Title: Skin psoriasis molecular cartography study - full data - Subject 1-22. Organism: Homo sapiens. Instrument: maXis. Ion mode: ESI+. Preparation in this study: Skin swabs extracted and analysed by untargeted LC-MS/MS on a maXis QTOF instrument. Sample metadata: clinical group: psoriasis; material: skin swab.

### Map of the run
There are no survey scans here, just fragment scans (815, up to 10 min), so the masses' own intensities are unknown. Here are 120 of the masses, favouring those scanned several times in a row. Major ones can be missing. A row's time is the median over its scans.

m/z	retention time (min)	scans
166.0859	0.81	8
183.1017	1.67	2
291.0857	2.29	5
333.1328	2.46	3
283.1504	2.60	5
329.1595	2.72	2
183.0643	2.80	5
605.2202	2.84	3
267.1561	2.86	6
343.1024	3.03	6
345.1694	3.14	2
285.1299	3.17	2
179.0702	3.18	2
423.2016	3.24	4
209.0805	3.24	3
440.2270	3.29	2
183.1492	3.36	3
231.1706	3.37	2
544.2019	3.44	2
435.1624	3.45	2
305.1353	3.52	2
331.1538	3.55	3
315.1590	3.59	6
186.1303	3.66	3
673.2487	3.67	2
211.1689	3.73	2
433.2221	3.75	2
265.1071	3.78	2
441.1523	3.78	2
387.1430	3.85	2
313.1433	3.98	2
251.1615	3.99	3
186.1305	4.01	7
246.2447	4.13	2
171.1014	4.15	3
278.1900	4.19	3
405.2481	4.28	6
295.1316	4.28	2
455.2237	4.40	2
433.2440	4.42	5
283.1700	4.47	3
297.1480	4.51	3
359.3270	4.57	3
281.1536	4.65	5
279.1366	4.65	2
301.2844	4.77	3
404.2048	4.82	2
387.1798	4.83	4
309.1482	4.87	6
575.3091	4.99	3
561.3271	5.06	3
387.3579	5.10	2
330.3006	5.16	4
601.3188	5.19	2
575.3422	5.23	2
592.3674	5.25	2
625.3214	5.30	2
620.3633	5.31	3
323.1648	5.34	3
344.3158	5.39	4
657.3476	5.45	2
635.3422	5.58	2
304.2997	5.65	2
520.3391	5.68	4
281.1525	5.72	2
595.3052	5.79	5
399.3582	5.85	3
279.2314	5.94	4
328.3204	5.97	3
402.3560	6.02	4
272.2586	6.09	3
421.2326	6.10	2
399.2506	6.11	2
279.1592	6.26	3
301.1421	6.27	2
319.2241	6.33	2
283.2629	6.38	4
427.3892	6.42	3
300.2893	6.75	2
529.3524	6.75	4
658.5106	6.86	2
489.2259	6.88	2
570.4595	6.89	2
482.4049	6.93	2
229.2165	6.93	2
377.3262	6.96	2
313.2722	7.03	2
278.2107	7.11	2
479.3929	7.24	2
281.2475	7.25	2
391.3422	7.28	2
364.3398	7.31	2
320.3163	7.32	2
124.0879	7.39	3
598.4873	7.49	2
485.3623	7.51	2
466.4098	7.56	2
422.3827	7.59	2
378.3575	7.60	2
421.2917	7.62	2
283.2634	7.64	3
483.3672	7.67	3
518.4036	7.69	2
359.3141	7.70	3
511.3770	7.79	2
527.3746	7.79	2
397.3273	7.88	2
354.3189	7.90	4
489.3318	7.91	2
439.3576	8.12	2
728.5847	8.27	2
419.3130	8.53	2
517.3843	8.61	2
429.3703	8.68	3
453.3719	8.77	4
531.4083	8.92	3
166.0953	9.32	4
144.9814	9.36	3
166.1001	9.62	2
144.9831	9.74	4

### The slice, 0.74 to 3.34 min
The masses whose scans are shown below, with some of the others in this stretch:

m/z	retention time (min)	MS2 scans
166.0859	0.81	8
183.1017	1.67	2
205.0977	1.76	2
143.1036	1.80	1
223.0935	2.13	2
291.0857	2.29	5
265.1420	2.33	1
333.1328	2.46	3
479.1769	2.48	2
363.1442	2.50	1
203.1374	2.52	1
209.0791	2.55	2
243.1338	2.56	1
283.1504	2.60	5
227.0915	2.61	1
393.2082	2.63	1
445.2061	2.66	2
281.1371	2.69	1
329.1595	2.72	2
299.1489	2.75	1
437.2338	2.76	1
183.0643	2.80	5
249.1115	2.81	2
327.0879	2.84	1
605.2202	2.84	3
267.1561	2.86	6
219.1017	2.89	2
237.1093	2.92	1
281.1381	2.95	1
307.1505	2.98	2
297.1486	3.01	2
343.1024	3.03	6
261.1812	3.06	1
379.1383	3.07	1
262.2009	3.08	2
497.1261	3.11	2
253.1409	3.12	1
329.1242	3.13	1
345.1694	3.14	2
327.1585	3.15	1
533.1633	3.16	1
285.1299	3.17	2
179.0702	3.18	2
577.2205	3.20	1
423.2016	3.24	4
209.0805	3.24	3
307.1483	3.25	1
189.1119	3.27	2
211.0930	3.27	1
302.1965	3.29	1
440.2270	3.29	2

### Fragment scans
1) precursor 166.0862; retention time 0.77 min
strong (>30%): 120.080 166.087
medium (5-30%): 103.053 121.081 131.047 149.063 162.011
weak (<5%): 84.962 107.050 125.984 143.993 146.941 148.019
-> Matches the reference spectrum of Phenylalanine. Formula C9H11NO2, ion [M+H]+, structure NC(Cc1ccccc1)C(=O)O. Class: Organic acids and derivatives / Carboxylic acids and derivatives.
Peak formulas, by exact mass:
- 103.053: C8H7+ loss of CH5NO2
- 107.050: C7H7O+ loss of C2H5NO
- 120.080: C8H10N+ loss of CH2O2
- 166.087: C9H12NO2+ (precursor)

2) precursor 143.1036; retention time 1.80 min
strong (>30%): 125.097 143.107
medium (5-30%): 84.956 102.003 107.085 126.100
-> Unassigned.

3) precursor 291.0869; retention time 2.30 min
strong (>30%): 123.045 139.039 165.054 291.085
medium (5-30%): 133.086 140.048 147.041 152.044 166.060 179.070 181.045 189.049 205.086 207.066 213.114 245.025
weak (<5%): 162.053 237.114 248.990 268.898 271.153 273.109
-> [M+H]+ of C15H14O6. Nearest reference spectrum epicatechin, c12cc(O)cc(O)c1CC(O)C(c1ccc(O)c(O)c1)O2; the fit is partial, so an isomer is as likely. The spectrum does not separate it from 3`,4,4`,5,7-Pentahydroxyflavan (Oc1cc(O)c2c(c1)OC(c1ccc(O)c(O)c1)CC2O). (Phenylpropanoids and polyketides / Flavonoids).
Peak formulas, by exact mass:
- 123.045: C7H7O2+
- 139.039: C7H7O3+
- 165.054: C9H9O3+
- 179.070: C10H11O3+
- 207.066: C11H11O4+ loss of C4H4O2
- 291.085: C15H15O6+ (precursor)

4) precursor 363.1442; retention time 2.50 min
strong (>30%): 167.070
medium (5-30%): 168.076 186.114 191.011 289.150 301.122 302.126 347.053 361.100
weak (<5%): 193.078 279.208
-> Best ion formula, uncertain: C19H23O7+.
Peak formulas, by exact mass:
- 167.070: C9H11O3+

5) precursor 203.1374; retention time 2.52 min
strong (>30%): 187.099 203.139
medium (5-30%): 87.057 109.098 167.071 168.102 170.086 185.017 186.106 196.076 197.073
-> Best ion formula, uncertain: C9H19N2O3+. A better scan would help confirm this.

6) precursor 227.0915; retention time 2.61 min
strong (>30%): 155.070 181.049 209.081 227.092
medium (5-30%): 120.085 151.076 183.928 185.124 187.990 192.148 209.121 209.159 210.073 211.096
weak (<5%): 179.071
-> Likely formula C11H14O5 ([M+H]+, ion C11H15O5+).
Structure candidates for C11H14O5 [M+H]+, most likely first:
- COc1cc(C(=O)CCO)cc(OC)c1O 29%
- 3-hydroxy-1-(2-hydroxy-4,5-dimethoxyphenyl)propan-1-one, COc1cc(O)c(C(=O)CCO)cc1OC 12%
- 3-hydroxy-1-(2-hydroxy-4,6-dimethoxyphenyl)propan-1-one, COc1cc(O)c(C(=O)CCO)c(OC)c1 7%
- something else 52%
Peak formulas, by exact mass:
- 151.076: C9H11O2+ loss of C2H4O3
- 155.070: C8H11O3+ loss of C3H4O2
- 181.049: C9H9O4+ loss of C2H6O
- 209.081: C11H13O4+ loss of H2O
- 227.092: C11H15O5+ (precursor)

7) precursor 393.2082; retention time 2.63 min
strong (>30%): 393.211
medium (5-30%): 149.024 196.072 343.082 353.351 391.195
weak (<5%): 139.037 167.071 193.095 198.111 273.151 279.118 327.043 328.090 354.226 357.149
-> Ion formula C16H34NaO9+; adduct and structure open. Another ion of the same compound would help confirm this.

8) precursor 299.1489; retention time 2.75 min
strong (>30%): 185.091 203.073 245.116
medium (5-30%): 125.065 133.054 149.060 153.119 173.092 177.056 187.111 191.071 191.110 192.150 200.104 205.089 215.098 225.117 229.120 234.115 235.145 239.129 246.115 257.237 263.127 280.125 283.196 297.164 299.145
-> Best ion formula, uncertain: C15H23O6+. Some main peaks are unassigned, so the spectrum may be mixed.

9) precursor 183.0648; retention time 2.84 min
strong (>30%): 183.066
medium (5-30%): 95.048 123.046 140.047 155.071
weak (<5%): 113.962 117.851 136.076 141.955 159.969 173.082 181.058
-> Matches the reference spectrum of Syringaldehyde. Formula C9H10O4, ion [M+H]+, structure COc1cc(C=O)cc(OC)c1O. Belongs to Benzenoids > Phenols.
Peak formulas, by exact mass:
- 95.048: C6H7O+ loss of C3H4O3
- 140.047: C7H8O3+•
- 155.071: C8H11O3+ loss of CO
- 183.066: C9H11O4+ (precursor)

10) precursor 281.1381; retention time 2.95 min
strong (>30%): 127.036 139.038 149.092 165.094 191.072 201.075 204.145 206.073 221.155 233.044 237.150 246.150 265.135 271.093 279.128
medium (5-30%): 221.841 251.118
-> Precursor loses CO2 to 237.150. Fragments with one fitting formula: 149.092 C5H13N2O3+.

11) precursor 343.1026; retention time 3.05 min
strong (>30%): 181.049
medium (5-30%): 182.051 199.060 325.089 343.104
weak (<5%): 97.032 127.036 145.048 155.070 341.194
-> Ion formula C15H19O9+; adduct and structure open.
Peak formulas, by exact mass:
- 145.048: C6H9O4+
- 181.049: C9H9O4+
- 199.060: C9H11O5+
- 325.089: C15H17O8+ loss of H2O
- 343.104: C15H19O9+ (precursor)

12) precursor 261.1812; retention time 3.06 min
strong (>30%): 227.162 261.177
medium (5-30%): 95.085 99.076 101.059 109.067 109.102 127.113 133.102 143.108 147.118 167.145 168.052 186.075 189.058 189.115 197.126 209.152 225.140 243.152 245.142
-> Fragments with one fitting formula: 109.102 C8H13+.

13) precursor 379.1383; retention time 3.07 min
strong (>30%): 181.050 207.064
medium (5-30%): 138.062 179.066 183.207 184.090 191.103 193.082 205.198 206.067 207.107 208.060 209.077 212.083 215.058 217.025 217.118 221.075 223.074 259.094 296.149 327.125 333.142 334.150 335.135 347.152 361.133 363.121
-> Best ion formula, uncertain: C19H23O8+. A better scan would help confirm this. Some main peaks are unassigned, so the spectrum may be mixed.

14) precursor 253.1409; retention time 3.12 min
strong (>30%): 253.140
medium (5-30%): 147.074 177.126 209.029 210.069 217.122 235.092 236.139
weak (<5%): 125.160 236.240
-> Best ion formula, uncertain: C12H22NaO4+. A better scan would help confirm this.

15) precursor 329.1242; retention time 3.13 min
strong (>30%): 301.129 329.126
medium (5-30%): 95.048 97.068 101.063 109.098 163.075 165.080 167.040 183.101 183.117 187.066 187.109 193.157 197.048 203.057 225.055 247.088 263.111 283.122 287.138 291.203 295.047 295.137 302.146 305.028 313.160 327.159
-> Precursor loses CO to 301.129, H2S to 295.137.

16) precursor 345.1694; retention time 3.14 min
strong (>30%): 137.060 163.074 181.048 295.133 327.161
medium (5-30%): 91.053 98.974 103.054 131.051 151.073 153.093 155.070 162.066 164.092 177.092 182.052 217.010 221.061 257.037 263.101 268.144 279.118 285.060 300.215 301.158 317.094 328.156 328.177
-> Ion formula C20H25O5+; adduct and structure open.
Structure candidates, most likely first:
- Secoisolariciresinol, COc1cc(CC(CO)C(CO)Cc2ccc(O)c(OC)c2)ccc1O as [M+H-H2O]+ 26%
- 3,4-Divanillyltetrahydrofuran, COc1cc(CC2COCC2Cc2ccc(O)c(OC)c2)ccc1O as [M+H]+ 7%
- something else 67%
Peak formulas, by exact mass:
- 103.054: C8H7+
- 137.060: C8H9O2+
- 155.070: C8H11O3+
- 163.074: C10H11O2+
- 177.092: C11H13O2+
- 181.048: C9H9O4+
- 295.133: C19H19O3+

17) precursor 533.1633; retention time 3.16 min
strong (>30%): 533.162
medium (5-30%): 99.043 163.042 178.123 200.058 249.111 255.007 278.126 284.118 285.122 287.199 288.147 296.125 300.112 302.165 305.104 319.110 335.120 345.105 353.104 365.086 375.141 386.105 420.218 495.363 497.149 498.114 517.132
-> Likely formula C24H30O12 ([M+Na]+, ion C24H30NaO12+). Another ion of the same compound would help confirm this.
Peak formulas, by exact mass:
- 99.043: C5H7O2+
- 249.111: C14H17O4+
- 278.126: C17H19NaO2+•
- 288.147: C19H21NaO+•
- 296.125: C15H20O6+•
- 305.104: C16H17O6+
- 335.120: C10H23O12+
- 353.104: C11H22NaO11+
- 517.132: C23H26NaO12+ loss of CH4
- 533.162: C24H30NaO12+ (precursor)

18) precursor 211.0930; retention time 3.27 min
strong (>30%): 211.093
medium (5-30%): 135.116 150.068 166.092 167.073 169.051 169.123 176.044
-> Best ion formula, uncertain: C9H16NaO4+. A better scan would help confirm this.

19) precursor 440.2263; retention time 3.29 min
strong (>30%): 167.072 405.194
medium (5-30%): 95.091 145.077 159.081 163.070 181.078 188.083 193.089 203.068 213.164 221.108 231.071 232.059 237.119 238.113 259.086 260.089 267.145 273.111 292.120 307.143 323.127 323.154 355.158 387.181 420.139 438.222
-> Best ion formula, uncertain: C22H34NO8+.
Peak formulas, by exact mass:
- 159.081: C11H11O+
- 167.072: C12H9N+•
- 188.083: C12H12O2+•
- 193.089: C14H11N+•
- 213.164: C16H21+
- 232.059: C12H10NO4+
- 267.145: C11H23O7+
- 323.127: C20H19O4+
- 323.154: C20H21NO3+•
- 387.181: C22H27O6+ loss of 2 H2O + NH3

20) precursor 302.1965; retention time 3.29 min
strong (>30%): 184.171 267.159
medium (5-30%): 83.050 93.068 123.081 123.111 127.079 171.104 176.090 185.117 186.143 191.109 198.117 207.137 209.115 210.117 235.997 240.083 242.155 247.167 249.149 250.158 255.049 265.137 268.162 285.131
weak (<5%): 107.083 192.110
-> Best ion formula, uncertain: C15H28NO5+.
Peak formulas, by exact mass:
- 83.050: C5H7O+
- 123.081: C8H11O+
- 184.171: C11H22NO+
- 185.117: C10H17O3+
- 207.137: C13H19O2+
- 249.149: C15H21O3+ loss of 2 H2O + NH3
- 267.159: C15H23O4+ loss of H2O + NH3

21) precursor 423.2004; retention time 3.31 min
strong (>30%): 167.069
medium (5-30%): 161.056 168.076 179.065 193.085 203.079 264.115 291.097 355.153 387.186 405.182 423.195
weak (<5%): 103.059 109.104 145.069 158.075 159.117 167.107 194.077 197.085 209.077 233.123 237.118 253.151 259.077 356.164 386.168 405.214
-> Likely formula C22H30O8 ([M+H]+, ion C22H31O8+).
Structure candidates for C22H30O8 [M+H]+, most likely first:
- 5,5'-Dimethoxysecoisolariciresinol, COc1cc(CC(CO)C(CO)Cc2cc(OC)c(O)c(OC)c2)cc(OC)c1O 38%
- COc1cc(CC(C)C(CO)C(O)c2cc(O)c(OC)c(OC)c2)cc(O)c1OC (in silico) 4%
- something else 58%
Peak formulas, by exact mass:
- 167.069: C9H11O3+
- 167.107: C10H15O2+
- 193.085: C11H13O3+
- 355.153: C21H23O5+

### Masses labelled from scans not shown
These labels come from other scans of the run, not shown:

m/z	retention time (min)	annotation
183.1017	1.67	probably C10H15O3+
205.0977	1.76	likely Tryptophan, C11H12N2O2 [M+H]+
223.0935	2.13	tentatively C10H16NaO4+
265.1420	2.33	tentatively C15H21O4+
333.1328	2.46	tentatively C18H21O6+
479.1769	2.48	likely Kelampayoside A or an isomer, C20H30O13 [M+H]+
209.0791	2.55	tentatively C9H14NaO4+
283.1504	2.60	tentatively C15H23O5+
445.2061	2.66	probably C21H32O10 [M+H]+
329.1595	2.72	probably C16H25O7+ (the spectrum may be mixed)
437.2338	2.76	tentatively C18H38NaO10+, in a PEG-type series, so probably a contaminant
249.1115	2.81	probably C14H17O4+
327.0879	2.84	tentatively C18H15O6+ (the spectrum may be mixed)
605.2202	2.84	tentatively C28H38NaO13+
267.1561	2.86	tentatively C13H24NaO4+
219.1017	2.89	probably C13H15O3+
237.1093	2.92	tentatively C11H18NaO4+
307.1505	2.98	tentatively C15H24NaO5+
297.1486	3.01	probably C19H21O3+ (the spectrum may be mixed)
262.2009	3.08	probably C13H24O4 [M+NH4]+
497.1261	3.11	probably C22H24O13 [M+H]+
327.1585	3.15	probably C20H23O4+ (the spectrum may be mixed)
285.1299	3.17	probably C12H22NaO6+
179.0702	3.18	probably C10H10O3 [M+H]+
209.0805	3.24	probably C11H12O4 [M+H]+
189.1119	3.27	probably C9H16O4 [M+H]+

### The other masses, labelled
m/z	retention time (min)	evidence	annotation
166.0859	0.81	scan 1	putatively Phenylalanine, C9H11NO2 [M+H]+
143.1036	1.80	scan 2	unknown
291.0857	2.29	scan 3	tentatively epicatechin or an isomer, C15H14O6 [M+H]+
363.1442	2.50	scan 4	tentatively C19H23O7+
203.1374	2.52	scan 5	tentatively C9H19N2O3+
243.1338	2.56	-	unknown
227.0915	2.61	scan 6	probably C11H14O5 [M+H]+
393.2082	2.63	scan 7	probably C16H34NaO9+, in a PEG-type series, so probably a contaminant
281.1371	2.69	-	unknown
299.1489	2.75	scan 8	tentatively C15H23O6+ (the spectrum may be mixed)
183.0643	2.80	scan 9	putatively Syringaldehyde, C9H10O4 [M+H]+
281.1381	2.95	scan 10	unknown
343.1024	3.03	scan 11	C15H19O9+
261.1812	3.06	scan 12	unknown
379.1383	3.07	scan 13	tentatively C19H23O8+ (the spectrum may be mixed)
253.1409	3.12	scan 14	tentatively C12H22NaO4+
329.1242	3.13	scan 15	unknown
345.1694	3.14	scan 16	C20H25O5+
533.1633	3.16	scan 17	probably C24H30O12 [M+Na]+
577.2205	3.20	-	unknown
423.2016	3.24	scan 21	probably C22H30O8 [M+H]+
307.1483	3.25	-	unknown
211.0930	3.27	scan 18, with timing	probably [M+Na]+ of the molecule that gives 189.1119 (C9H16O4)
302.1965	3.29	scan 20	tentatively C15H28NO5+
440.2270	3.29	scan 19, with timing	probably [M+NH4]+ of the molecule that gives 423.2016 (C22H30O8)

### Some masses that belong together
- At 3.24 min, 2 masses probably come from one molecule, C22H30O8: 423.2016 [M+H]+ and 440.2270 [M+NH4]+.
- At 3.27 min, 2 masses probably come from one molecule, C9H16O4: 189.1119 [M+H]+ and 211.0930 [M+Na]+.